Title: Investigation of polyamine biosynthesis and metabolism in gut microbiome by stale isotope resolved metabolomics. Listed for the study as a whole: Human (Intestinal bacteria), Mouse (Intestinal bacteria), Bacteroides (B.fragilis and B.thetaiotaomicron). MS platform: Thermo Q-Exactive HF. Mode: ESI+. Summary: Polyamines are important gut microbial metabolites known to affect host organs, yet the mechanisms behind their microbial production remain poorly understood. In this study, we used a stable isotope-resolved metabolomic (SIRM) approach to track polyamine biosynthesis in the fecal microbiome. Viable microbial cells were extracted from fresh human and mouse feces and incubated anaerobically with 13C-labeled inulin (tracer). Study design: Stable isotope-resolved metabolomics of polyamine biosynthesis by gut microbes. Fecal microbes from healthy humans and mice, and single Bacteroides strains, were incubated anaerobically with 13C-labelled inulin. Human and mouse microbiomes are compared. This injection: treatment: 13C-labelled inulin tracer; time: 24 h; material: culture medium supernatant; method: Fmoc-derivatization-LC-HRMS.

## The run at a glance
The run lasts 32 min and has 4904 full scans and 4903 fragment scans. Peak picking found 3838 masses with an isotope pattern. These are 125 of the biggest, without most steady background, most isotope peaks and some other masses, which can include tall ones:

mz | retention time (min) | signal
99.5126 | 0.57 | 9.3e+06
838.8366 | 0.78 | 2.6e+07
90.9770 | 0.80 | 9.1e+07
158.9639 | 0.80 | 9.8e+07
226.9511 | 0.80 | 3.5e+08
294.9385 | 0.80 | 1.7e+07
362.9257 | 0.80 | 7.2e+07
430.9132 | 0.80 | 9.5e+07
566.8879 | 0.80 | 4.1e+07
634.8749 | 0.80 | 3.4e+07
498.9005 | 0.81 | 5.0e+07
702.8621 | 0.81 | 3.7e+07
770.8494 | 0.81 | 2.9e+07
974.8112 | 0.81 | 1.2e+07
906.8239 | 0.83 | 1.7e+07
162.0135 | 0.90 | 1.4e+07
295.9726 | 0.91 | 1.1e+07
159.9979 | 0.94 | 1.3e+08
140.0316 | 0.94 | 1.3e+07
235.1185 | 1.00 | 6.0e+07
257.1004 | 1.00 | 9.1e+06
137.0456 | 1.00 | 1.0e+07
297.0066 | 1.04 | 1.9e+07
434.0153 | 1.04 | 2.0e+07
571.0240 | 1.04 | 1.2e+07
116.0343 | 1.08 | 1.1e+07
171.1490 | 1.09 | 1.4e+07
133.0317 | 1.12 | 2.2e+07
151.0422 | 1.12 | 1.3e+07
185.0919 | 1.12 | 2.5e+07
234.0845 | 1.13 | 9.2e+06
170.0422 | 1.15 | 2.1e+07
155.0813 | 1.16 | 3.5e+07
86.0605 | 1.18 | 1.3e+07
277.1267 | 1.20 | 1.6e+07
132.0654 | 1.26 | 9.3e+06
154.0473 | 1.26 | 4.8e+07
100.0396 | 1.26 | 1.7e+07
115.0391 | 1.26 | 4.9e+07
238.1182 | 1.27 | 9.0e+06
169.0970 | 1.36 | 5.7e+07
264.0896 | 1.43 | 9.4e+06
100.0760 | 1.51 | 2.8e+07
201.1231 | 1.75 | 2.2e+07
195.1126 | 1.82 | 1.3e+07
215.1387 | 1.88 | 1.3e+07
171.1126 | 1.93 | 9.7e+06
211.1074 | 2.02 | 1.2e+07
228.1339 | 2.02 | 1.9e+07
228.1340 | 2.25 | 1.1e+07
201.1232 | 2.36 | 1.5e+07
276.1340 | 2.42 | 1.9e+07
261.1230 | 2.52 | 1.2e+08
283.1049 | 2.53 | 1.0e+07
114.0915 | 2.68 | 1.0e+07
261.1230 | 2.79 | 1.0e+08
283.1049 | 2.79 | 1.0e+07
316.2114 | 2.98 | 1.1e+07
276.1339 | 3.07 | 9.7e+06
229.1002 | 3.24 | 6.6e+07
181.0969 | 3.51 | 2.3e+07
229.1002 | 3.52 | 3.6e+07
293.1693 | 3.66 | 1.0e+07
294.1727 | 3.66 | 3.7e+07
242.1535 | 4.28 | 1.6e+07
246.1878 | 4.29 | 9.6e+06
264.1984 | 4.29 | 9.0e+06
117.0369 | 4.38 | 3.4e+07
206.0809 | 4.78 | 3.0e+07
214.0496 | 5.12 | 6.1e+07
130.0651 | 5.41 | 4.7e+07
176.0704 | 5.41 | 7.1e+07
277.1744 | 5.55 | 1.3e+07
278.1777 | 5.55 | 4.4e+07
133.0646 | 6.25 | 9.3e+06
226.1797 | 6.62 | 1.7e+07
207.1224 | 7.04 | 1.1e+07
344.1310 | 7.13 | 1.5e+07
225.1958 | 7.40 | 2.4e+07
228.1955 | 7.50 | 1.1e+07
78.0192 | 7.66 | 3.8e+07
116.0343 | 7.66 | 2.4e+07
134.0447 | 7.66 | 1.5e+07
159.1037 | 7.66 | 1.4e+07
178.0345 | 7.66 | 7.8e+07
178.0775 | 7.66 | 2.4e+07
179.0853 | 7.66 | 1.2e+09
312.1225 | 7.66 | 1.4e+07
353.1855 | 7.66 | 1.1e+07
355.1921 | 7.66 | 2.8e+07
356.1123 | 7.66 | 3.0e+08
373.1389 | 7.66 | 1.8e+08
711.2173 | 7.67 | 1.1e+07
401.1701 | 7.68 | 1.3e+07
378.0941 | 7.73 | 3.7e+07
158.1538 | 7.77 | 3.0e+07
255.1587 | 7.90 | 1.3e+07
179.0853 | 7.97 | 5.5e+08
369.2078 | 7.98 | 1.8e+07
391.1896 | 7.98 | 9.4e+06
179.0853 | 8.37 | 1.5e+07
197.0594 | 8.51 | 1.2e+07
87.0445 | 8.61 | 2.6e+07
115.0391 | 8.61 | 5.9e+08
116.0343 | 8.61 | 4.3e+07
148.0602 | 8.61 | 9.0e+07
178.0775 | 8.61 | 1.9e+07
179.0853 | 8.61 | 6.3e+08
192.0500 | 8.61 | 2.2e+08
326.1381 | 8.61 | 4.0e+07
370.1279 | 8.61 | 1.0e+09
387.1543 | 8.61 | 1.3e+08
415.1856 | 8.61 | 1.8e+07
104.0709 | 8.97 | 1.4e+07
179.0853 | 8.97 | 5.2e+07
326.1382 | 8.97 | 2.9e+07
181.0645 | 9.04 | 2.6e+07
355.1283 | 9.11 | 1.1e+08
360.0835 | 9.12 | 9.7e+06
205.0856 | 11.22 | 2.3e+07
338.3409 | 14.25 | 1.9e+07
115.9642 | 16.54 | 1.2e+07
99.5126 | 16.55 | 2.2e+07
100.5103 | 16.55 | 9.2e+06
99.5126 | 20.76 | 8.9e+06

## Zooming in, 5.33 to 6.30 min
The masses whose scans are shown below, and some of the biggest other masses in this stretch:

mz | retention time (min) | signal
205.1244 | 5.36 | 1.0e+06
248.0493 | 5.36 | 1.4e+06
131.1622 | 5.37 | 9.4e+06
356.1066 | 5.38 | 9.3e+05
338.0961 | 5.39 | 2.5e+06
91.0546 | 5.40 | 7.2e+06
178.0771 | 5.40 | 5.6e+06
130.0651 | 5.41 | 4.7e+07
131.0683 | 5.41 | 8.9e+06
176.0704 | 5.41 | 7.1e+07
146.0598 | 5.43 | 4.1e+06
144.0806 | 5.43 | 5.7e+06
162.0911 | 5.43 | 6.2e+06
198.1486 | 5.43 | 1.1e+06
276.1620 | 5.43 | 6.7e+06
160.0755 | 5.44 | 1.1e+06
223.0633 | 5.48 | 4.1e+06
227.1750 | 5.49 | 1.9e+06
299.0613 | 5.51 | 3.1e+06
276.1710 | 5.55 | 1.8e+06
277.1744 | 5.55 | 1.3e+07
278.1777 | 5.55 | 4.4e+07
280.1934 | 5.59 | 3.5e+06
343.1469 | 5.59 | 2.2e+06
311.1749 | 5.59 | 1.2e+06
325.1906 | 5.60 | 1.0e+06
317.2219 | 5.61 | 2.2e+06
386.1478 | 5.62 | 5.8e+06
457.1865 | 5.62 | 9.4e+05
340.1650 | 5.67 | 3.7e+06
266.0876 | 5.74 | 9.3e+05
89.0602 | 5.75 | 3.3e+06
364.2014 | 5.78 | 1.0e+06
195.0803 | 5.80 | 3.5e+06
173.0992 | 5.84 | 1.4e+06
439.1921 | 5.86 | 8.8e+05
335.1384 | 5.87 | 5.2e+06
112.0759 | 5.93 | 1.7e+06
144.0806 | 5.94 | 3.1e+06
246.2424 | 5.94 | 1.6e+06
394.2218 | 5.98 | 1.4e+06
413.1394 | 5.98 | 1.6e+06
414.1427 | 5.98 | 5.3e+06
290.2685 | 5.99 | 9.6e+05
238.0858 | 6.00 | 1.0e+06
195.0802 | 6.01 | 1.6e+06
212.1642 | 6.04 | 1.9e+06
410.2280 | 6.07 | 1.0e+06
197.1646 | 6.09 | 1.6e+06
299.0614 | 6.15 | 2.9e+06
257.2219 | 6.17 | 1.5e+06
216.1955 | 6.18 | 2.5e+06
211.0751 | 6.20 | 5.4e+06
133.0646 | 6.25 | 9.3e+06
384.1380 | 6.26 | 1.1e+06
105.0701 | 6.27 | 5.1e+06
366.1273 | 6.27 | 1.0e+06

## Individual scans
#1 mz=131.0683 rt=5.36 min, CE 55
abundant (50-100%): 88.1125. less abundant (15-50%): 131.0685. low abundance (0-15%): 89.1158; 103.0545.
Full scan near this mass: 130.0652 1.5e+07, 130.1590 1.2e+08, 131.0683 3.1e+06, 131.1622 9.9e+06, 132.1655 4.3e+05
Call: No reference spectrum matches. No confident formula. The spectrum may be mixed.

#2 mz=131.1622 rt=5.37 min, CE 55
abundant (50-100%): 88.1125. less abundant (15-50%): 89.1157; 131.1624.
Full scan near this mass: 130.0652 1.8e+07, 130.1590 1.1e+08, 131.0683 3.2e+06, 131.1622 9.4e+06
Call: Ion formula C8H20N+; adduct and structure open. (p = 0.98) Likely class: Organonitrogen compounds. The selected precursor is its M+1 isotope peak.

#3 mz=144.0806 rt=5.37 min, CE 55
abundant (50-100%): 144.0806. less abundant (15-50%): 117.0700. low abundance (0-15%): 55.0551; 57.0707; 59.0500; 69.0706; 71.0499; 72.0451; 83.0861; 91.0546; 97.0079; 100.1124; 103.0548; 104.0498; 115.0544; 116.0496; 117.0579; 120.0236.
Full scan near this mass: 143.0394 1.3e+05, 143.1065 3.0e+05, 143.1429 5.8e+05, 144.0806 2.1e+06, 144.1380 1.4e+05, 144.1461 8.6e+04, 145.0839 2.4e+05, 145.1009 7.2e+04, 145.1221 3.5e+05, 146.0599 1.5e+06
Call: Ion formula C10H10N+; adduct and structure open. (p = 0.98).
Fragment ions: 55.0551 = C4H7+ (loss of C6H3N) | 91.0546 = C7H7+ (loss of C3H3N) | 103.0548 = C8H7+ (loss of C2H3N) | 104.0498 = C7H6N+ (loss of C3H4) | 115.0544 = C9H7+ (loss of CH3N) | 116.0496 = C8H6N+ (loss of C2H4) | 117.0579 = C8H7N+• | 117.0700 = C9H9+ (loss of HCN) | 144.0806 = precursor

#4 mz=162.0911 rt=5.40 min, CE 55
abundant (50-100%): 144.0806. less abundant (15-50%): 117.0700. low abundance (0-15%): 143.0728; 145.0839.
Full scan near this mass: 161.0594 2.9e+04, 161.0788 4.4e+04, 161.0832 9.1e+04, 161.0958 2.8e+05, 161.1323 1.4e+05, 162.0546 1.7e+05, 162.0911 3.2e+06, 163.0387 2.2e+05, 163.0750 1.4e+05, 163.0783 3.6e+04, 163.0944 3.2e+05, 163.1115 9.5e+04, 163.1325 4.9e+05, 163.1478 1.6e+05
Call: Likely formula C10H11NO ([M+H]+, ion C10H12NO+). (p = 0.96). Likely class: Indoles and derivatives.
Ranked candidates for C10H11NO [M+H]+: Indole-3-ethanol, OCCc1c[nH]c2ccccc12 0.32 | 2-(2H-isoindol-5-yl)ethanol, OCCc1ccc2c[nH]cc2c1 0.03 | none of these 0.65
Fragment ions: 117.0700 = C9H9+ (loss of CH3NO) | 143.0728 = C10H9N+• | 144.0806 = C10H10N+ (loss of H2O)

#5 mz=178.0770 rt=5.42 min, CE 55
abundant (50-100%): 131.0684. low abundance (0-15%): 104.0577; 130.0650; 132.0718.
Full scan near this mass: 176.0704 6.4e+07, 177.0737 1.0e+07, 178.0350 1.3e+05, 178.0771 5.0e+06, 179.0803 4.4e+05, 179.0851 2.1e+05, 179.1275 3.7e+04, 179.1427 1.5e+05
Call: Tentative composition C10H10NO2+. The selected precursor is its M+2 isotope peak.

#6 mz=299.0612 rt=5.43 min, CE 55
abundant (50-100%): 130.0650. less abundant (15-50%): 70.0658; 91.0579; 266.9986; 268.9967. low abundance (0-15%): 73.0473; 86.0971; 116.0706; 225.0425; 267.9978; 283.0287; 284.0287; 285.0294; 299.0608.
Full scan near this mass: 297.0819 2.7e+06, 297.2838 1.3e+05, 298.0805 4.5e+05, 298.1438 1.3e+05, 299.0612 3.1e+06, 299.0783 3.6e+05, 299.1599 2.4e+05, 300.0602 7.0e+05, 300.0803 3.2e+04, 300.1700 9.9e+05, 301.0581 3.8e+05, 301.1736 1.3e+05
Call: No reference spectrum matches. Ranked ion formulas (unconfirmed): C12H16N2O3PS+, score 0.08. By mass alone: 130.0650 C9H8N+. Often a marker: 130.0650 (indole methylene); isomers are possible.

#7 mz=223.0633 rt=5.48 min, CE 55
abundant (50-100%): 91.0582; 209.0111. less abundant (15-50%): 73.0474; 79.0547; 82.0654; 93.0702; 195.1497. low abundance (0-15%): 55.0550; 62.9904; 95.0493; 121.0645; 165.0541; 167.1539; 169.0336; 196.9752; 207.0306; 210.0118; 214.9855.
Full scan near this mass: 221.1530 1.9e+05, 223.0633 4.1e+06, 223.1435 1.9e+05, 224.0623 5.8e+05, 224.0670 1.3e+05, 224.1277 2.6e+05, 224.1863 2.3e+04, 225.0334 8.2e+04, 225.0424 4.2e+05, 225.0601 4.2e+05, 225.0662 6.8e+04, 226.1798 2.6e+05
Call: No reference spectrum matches. No confident formula. By mass alone: 121.0645 C8H9O+, 93.0702 C7H9+, 82.0654 C5H8N+, 79.0547 C6H7+.

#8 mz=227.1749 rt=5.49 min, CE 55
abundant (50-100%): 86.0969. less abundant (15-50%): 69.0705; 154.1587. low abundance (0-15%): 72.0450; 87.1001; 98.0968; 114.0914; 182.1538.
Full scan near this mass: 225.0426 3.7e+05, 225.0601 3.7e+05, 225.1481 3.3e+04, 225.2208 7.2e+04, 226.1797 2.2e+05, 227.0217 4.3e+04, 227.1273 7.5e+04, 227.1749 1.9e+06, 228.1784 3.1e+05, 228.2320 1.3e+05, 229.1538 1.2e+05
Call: Likely formula C12H22N2O2 ([M+H]+, ion C12H23N2O2+). (p = 0.96). Likely class: Carboxylic acids and derivatives.
Ranked candidates for C12H22N2O2 [M+H]+: Cyclo(L-leucyl-leucyl), CC(C)CC1NC(=O)C(CC(C)C)NC1=O 0.51 | Cyclo-(Leu-Ile), CCC(C)C1N=C(O)C(CC(C)C)N=C1O 0.04 | none of these 0.45
Fragment ions: 69.0705 = C5H9+ (loss of C7H14N2O2) | 72.0450 = C3H6NO+ (loss of C9H17NO) | 86.0969 = C5H12N+ (loss of C7H11NO2) | 98.0968 = C6H12N+ (loss of C6H11NO2) | 114.0914 = C6H12NO+ (loss of C6H11NO) | 154.1587 = C10H20N+ (loss of C2H3NO2) | 182.1538 = C11H20NO+ (loss of CH3NO)

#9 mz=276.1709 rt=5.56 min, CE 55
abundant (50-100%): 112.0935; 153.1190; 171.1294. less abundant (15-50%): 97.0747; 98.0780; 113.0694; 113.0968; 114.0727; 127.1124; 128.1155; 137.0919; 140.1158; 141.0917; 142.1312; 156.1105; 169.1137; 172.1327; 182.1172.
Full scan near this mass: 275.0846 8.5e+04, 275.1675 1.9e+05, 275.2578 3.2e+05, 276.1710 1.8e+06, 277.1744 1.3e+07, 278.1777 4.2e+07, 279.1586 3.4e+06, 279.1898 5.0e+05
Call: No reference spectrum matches. No confident formula.

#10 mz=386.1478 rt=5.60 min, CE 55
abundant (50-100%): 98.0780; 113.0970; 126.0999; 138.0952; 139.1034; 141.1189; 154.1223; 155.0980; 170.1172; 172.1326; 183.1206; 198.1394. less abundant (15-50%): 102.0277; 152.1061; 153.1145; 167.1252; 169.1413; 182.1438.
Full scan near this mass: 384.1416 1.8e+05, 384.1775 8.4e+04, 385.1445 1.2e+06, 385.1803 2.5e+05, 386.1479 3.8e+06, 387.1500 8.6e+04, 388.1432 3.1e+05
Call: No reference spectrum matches. No confident formula.

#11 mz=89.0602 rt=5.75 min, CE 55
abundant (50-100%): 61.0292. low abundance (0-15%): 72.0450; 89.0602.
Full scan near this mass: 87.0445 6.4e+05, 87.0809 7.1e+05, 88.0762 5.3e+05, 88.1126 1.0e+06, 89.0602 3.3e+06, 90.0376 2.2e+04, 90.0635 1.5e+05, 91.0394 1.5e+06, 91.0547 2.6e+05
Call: Likely formula C4H8O2 ([M+H]+, ion C4H9O2+). (p = 0.76).
Ranked candidates for C4H8O2 [M+H]+: Ethyl acetate, CCOC(C)=O 0.41 | 2-methoxy-3-methyloxirane, COC1OC1C 0.05 | 2-methyloxetan-2-ol, CC1(O)CCO1 0.04 | none of these 0.50
Fragment ions: 61.0292 = C2H5O2+ (loss of C2H4) | 89.0602 = precursor

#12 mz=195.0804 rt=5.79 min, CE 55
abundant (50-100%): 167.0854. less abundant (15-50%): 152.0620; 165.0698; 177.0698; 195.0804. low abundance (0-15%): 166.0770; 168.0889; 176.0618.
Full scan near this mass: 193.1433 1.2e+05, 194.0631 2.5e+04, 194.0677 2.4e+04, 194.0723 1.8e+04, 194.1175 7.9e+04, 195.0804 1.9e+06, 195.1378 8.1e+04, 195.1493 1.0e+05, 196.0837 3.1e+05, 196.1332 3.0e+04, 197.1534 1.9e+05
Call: Ion formula C14H11O+; adduct and structure open. (p = 1.00).
Fragment ions: 152.0620 = C12H8+• | 165.0698 = C13H9+ (loss of CH2O) | 167.0854 = C13H11+ (loss of CO) | 177.0698 = C14H9+ (loss of H2O) | 195.0804 = precursor

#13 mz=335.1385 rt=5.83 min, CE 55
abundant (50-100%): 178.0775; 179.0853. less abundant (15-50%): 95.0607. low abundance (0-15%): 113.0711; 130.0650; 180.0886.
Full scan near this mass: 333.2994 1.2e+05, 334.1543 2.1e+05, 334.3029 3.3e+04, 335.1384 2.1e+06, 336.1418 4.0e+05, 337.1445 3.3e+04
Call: Tentative composition C20H19N2O3+. (p = 0.75).
Fragment ions: 95.0607 = C5H7N2+ | 113.0711 = C5H9N2O+ | 130.0650 = C9H8N+ | 178.0775 = C14H10+• | 179.0853 = C14H11+ (loss of C6H8N2O3)

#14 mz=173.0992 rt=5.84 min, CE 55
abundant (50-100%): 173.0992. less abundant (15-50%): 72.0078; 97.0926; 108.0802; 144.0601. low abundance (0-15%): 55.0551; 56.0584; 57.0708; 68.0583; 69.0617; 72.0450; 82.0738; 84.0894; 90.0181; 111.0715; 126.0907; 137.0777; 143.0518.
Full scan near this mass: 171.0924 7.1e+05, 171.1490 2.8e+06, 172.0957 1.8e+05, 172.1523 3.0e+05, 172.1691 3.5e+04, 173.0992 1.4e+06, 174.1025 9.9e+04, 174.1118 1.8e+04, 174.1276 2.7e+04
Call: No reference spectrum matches. No confident formula. Neutral losses: 2 H2O to 137.0777.

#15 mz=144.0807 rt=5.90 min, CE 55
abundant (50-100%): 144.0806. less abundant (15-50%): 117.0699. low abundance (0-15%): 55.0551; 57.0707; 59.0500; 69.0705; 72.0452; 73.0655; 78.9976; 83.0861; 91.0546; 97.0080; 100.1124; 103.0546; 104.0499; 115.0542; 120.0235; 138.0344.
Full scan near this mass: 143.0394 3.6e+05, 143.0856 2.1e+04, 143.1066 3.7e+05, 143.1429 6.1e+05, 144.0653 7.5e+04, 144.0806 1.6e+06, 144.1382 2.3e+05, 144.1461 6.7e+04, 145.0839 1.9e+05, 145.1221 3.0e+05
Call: Ion formula C10H10N+; adduct and structure open. (p = 0.98).
Fragment ions: 55.0551 = C4H7+ (loss of C6H3N) | 91.0546 = C7H7+ (loss of C3H3N) | 103.0546 = C8H7+ (loss of C2H3N) | 104.0499 = C7H6N+ (loss of C3H4) | 115.0542 = C9H7+ (loss of CH3N) | 117.0699 = C9H9+ (loss of HCN) | 144.0806 = precursor

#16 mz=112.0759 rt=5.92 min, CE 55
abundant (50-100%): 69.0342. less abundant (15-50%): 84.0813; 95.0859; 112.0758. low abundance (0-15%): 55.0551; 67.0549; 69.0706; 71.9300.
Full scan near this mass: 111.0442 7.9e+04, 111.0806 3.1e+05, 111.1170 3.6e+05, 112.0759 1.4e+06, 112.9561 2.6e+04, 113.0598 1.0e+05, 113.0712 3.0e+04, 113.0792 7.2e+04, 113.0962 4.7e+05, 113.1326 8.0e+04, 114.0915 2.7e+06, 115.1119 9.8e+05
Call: Ion formula C6H10NO+; adduct and structure open. (p = 1.00). Likely class: Pyrrolidines.
Fragment ions: 55.0551 = C4H7+ (loss of C2H3NO) | 67.0549 = C5H7+ (loss of CH3NO) | 69.0342 = C4H5O+ (loss of C2H5N) | 69.0706 = C5H9+ (loss of HNCO) | 84.0813 = C5H10N+ (loss of CO) | 112.0758 = precursor

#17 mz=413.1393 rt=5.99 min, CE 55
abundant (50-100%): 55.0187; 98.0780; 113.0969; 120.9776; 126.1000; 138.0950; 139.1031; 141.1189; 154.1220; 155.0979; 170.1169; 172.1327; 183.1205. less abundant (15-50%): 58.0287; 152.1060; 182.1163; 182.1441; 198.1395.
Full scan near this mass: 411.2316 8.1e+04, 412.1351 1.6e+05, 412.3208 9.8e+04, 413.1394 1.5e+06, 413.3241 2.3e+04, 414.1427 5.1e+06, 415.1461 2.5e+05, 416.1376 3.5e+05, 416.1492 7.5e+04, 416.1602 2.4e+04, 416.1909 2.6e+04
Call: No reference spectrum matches. No confident formula. By mass alone: 58.0287 C2H4NO+.

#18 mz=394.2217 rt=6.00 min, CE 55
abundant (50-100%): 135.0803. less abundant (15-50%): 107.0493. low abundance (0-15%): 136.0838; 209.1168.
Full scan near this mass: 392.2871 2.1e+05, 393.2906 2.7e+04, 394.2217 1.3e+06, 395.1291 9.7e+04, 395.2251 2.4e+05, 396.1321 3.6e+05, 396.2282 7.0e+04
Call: [M+NH4]+ of C21H28O6, probably Bisphenol A bis(2,3-dihydroxypropyl) ether, CC(C)(c1ccc(OCC(O)CO)cc1)c1ccc(OCC(O)CO)cc1. (p = 0.87). Likely class: Benzene and substituted derivatives.
Ranked candidates for C21H28O6 [M+NH4]+: Bisphenol A bis(2,3-dihydroxypropyl) ether, CC(C)(c1ccc(OCC(O)CO)cc1)c1ccc(OCC(O)CO)cc1 0.87 | none of these 0.13
Fragment ions: 107.0493 = C7H7O+ | 135.0803 = C9H11O+ | 209.1168 = C12H17O3+ from *C(C)(C)c1ccc(OCC(O)CO)cc1

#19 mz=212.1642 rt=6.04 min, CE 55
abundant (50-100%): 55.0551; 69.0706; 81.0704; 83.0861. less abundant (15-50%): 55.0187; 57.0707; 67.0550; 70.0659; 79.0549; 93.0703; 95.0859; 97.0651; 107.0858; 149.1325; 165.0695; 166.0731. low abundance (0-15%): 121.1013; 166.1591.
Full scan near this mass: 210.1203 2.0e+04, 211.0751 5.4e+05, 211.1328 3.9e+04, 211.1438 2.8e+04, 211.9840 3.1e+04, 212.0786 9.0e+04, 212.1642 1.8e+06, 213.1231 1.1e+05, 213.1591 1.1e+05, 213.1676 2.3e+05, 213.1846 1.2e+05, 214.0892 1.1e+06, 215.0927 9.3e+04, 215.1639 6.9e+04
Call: Ion formula C12H22NO2+; adduct and structure open. (p = 1.00).
Ranked candidates: 12-amino-12-oxododecanoic acid, NC(=O)CCCCCCCCCCC(=O)O as [M+H-H2O]+ (in silico) 0.06 | azacyclotridecane-2,13-dione, O=C1CCCCCCCCCCC(=O)N1 as [M+H]+ 0.06 | none of these 0.88
Fragment ions: 55.0187 = C3H3O+ (loss of C9H19NO) | 55.0551 = C4H7+ (loss of C8H15NO2) | 57.0707 = C4H9+ (loss of C8H13NO2) | 67.0550 = C5H7+ (loss of C7H15NO2) | 69.0706 = C5H9+ (loss of C7H13NO2) | 70.0659 = C4H8N+ (loss of C8H14O2) | 79.0549 = C6H7+ (loss of C6H15NO2) | 81.0704 = C6H9+ (loss of C6H13NO2) | 83.0861 = C6H11+ (loss of C6H11NO2) | 93.0703 = C7H9+ (loss of C5H13NO2) | 95.0859 = C7H11+ (loss of C5H11NO2) | 97.0651 = C6H9O+ (loss of C6H13NO) | 107.0858 = C8H11+ (loss of C4H11NO2) | 121.1013 = C9H13+ (loss of C3H9NO2) | 149.1325 = C11H17+ (loss of CH5NO2) | 166.1591 = C11H20N+ (loss of CH2O2)

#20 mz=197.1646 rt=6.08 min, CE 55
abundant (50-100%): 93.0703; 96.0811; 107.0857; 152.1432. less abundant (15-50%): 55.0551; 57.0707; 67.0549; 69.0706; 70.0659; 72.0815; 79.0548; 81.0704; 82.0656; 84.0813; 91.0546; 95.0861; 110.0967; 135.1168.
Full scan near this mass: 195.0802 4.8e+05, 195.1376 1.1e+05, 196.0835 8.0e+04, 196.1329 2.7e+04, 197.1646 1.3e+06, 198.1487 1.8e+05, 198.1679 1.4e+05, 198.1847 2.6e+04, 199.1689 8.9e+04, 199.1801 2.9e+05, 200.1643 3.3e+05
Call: Ion formula C11H21N2O+; adduct and structure open. (p = 0.93).
Fragment ions: 55.0551 = C4H7+ (loss of C7H14N2O) | 57.0707 = C4H9+ (loss of C7H12N2O) | 67.0549 = C5H7+ (loss of C6H14N2O) | 69.0706 = C5H9+ (loss of C6H12N2O) | 70.0659 = C4H8N+ (loss of C7H13NO) | 72.0815 = C4H10N+ (loss of C7H11NO) | 79.0548 = C6H7+ (loss of C5H14N2O) | 81.0704 = C6H9+ (loss of C5H12N2O) | 82.0656 = C5H8N+ (loss of C6H13NO) | 84.0813 = C5H10N+ (loss of C6H11NO) | 91.0546 = C7H7+ | 93.0703 = C7H9+ (loss of C4H12N2O) | 95.0861 = C7H11+ (loss of C4H10N2O) | 96.0811 = C6H10N+ (loss of C5H11NO) | 107.0857 = C8H11+ (loss of C3H10N2O) | 110.0967 = C7H12N+ (loss of C4H9NO) | 135.1168 = C10H15+ (loss of CH6N2O) | 152.1432 = C10H18N+ (loss of CH3NO)

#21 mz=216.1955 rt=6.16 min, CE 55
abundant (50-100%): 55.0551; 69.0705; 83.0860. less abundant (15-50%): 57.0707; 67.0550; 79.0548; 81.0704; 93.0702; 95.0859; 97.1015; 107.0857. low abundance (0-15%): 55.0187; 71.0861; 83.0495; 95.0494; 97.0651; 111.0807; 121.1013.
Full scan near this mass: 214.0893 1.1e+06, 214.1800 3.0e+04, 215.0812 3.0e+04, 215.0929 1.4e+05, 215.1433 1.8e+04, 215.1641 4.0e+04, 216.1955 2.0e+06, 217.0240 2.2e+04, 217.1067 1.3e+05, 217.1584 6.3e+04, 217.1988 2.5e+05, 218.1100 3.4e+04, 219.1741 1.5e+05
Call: Ion formula C12H26NO2+; adduct and structure open. (p = 1.00).
Fragment ions: 55.0187 = C3H3O+ | 55.0551 = C4H7+ (loss of C8H19NO2) | 57.0707 = C4H9+ (loss of C8H17NO2) | 67.0550 = C5H7+ | 69.0705 = C5H9+ (loss of C7H17NO2) | 71.0861 = C5H11+ (loss of C7H15NO2) | 79.0548 = C6H7+ | 81.0704 = C6H9+ | 83.0495 = C5H7O+ | 83.0860 = C6H11+ (loss of C6H15NO2) | 93.0702 = C7H9+ | 95.0494 = C6H7O+ | 95.0859 = C7H11+ | 97.0651 = C6H9O+ | 97.1015 = C7H13+ (loss of C5H13NO2) | 107.0857 = C8H11+ | 111.0807 = C7H11O+ | 121.1013 = C9H13+

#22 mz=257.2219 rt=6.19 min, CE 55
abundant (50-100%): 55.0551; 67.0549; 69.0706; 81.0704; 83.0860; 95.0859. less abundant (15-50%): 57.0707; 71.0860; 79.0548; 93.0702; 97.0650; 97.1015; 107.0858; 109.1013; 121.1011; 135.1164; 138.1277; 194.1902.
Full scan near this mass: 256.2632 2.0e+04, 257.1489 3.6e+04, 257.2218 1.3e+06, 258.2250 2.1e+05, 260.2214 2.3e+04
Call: Likely formula C14H28N2O2 ([M+H]+, ion C14H29N2O2+). (p = 0.71).
Ranked candidates: tetradecanediamide, NC(=O)CCCCCCCCCCCCC(N)=O as [M+H]+ 0.47 | 13-cyanotridecanoic acid, N#CCCCCCCCCCCCCC(=O)O as [M+NH4]+ 0.11 | none of these 0.42
Fragment ions: 55.0551 = C4H7+ | 57.0707 = C4H9+ | 67.0549 = C5H7+ (loss of C9H22N2O2) | 69.0706 = C5H9+ (loss of C9H20N2O2) | 71.0860 = C5H11+ (loss of C9H18N2O2) | 79.0548 = C6H7+ | 81.0704 = C6H9+ (loss of C8H20N2O2) | 83.0860 = C6H11+ (loss of C8H18N2O2) | 93.0702 = C7H9+ | 95.0859 = C7H11+ (loss of C7H18N2O2) | 97.0650 = C6H9O+ (loss of C8H20N2O) | 97.1015 = C7H13+ (loss of C7H16N2O2) | 107.0858 = C8H11+ | 109.1013 = C8H13+ (loss of C6H16N2O2) | 121.1011 = C9H13+ | 135.1164 = C10H15+ | 138.1277 = C9H16N+ (loss of C5H13NO2) | 194.1902 = C13H24N+ (loss of CH5NO2)

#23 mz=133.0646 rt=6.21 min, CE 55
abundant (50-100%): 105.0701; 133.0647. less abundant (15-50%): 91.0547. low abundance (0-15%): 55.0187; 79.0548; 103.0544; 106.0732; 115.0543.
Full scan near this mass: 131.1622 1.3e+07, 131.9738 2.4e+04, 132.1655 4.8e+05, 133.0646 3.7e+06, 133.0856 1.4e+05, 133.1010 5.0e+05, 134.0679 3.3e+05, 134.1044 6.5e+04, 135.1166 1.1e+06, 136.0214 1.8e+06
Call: Ion formula C9H9O+; adduct and structure open. (p = 1.00).
Fragment ions: 55.0187 = C3H3O+ (loss of C6H6) | 79.0548 = C6H7+ (loss of C3H2O) | 91.0547 = C7H7+ (loss of C2H2O) | 103.0544 = C8H7+ (loss of CH2O) | 105.0701 = C8H9+ (loss of CO) | 115.0543 = C9H7+ (loss of H2O) | 133.0647 = precursor

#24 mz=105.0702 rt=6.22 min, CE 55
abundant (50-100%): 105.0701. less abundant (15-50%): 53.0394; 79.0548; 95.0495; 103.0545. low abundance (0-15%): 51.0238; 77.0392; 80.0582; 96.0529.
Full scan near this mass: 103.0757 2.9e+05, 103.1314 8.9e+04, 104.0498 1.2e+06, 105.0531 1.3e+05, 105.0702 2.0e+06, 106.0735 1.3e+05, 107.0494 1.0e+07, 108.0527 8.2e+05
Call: Comes out with scan 23, whose fragments include this mass, so it may be a piece broken off in the ion source. From this scan alone: Ion formula C8H9+; adduct and structure open. (p = 1.00).
Fragment ions: 51.0238 = C4H3+ (loss of C4H6) | 53.0394 = C4H5+ (loss of C4H4) | 77.0392 = C6H5+ (loss of C2H4) | 79.0548 = C6H7+ (loss of C2H2) | 105.0701 = precursor

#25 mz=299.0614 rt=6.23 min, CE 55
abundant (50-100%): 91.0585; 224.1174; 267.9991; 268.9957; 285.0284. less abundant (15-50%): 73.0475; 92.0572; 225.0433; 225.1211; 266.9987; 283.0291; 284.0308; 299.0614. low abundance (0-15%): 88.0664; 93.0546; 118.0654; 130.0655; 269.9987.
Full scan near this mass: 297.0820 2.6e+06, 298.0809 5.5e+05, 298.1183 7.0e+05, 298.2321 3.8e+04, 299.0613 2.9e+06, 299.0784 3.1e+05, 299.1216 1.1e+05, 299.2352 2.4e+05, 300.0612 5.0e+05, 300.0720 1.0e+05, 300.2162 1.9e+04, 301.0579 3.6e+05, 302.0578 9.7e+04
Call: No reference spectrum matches. No confident formula. By mass alone: 130.0655 C9H8N+, 118.0654 C8H8N+, 93.0546 C3H9O3+.

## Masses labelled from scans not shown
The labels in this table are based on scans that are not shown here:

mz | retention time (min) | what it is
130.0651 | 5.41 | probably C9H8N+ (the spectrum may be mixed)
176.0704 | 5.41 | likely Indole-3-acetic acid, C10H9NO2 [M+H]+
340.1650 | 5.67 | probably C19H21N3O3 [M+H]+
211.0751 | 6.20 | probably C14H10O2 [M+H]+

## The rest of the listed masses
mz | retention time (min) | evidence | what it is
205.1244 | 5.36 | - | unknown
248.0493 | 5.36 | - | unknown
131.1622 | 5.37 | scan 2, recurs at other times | perhaps an isotope peak of C8H20N+ (perhaps background, or a peak's tail)
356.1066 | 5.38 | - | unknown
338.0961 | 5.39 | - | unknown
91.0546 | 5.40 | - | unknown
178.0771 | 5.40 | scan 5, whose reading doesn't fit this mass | unknown
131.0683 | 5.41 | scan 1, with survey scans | probably an isotope peak of 130.0651
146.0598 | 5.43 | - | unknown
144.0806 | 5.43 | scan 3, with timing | C10H10N+, probably an in-source fragment of the molecule that gives 162.0911 (C10H11NO)
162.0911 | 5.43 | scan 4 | probably C10H11NO [M+H]+
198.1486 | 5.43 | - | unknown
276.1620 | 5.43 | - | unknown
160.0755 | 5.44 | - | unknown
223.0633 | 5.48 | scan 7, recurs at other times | unknown (perhaps background, or a peak's tail)
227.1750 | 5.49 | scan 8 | probably C12H22N2O2 [M+H]+
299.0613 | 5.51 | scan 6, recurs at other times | unknown (perhaps background, or a peak's tail)
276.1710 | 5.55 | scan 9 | unknown
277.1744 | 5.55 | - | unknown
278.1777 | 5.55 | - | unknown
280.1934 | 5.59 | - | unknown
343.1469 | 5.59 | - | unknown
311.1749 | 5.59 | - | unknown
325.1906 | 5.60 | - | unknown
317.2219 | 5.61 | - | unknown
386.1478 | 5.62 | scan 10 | unknown
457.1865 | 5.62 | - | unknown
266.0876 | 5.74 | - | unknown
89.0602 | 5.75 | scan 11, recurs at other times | probably C4H8O2 [M+H]+ (perhaps background, or a peak's tail)
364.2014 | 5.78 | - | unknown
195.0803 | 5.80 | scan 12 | C14H11O+
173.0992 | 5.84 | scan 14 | unknown
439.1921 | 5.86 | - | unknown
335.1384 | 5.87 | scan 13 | tentatively C20H19N2O3+
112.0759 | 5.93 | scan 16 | C6H10NO+
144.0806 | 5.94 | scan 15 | C10H10N+
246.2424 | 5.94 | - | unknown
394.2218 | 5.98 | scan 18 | likely Bisphenol A bis(2,3-dihydroxypropyl) ether, C21H28O6 [M+NH4]+, usually a lab contaminant
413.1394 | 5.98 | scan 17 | unknown
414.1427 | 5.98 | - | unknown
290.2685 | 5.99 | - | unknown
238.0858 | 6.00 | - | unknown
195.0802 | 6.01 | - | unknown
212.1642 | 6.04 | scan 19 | C12H22NO2+
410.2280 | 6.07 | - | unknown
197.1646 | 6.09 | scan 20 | C11H21N2O+
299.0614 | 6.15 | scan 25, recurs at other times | unknown (perhaps background, or a peak's tail)
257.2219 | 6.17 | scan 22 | probably C14H28N2O2 [M+H]+
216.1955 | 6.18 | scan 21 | C12H26NO2+
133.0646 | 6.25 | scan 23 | C9H9O+
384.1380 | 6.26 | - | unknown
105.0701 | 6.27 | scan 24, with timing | C8H9+, probably an in-source fragment of the molecule that gives 133.0646 (C9H9O+)
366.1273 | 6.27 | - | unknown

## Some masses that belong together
- At 5.43 min, 2 masses probably come from one molecule, C10H11NO: 162.0911 [M+H]+ and 144.0806 fragment.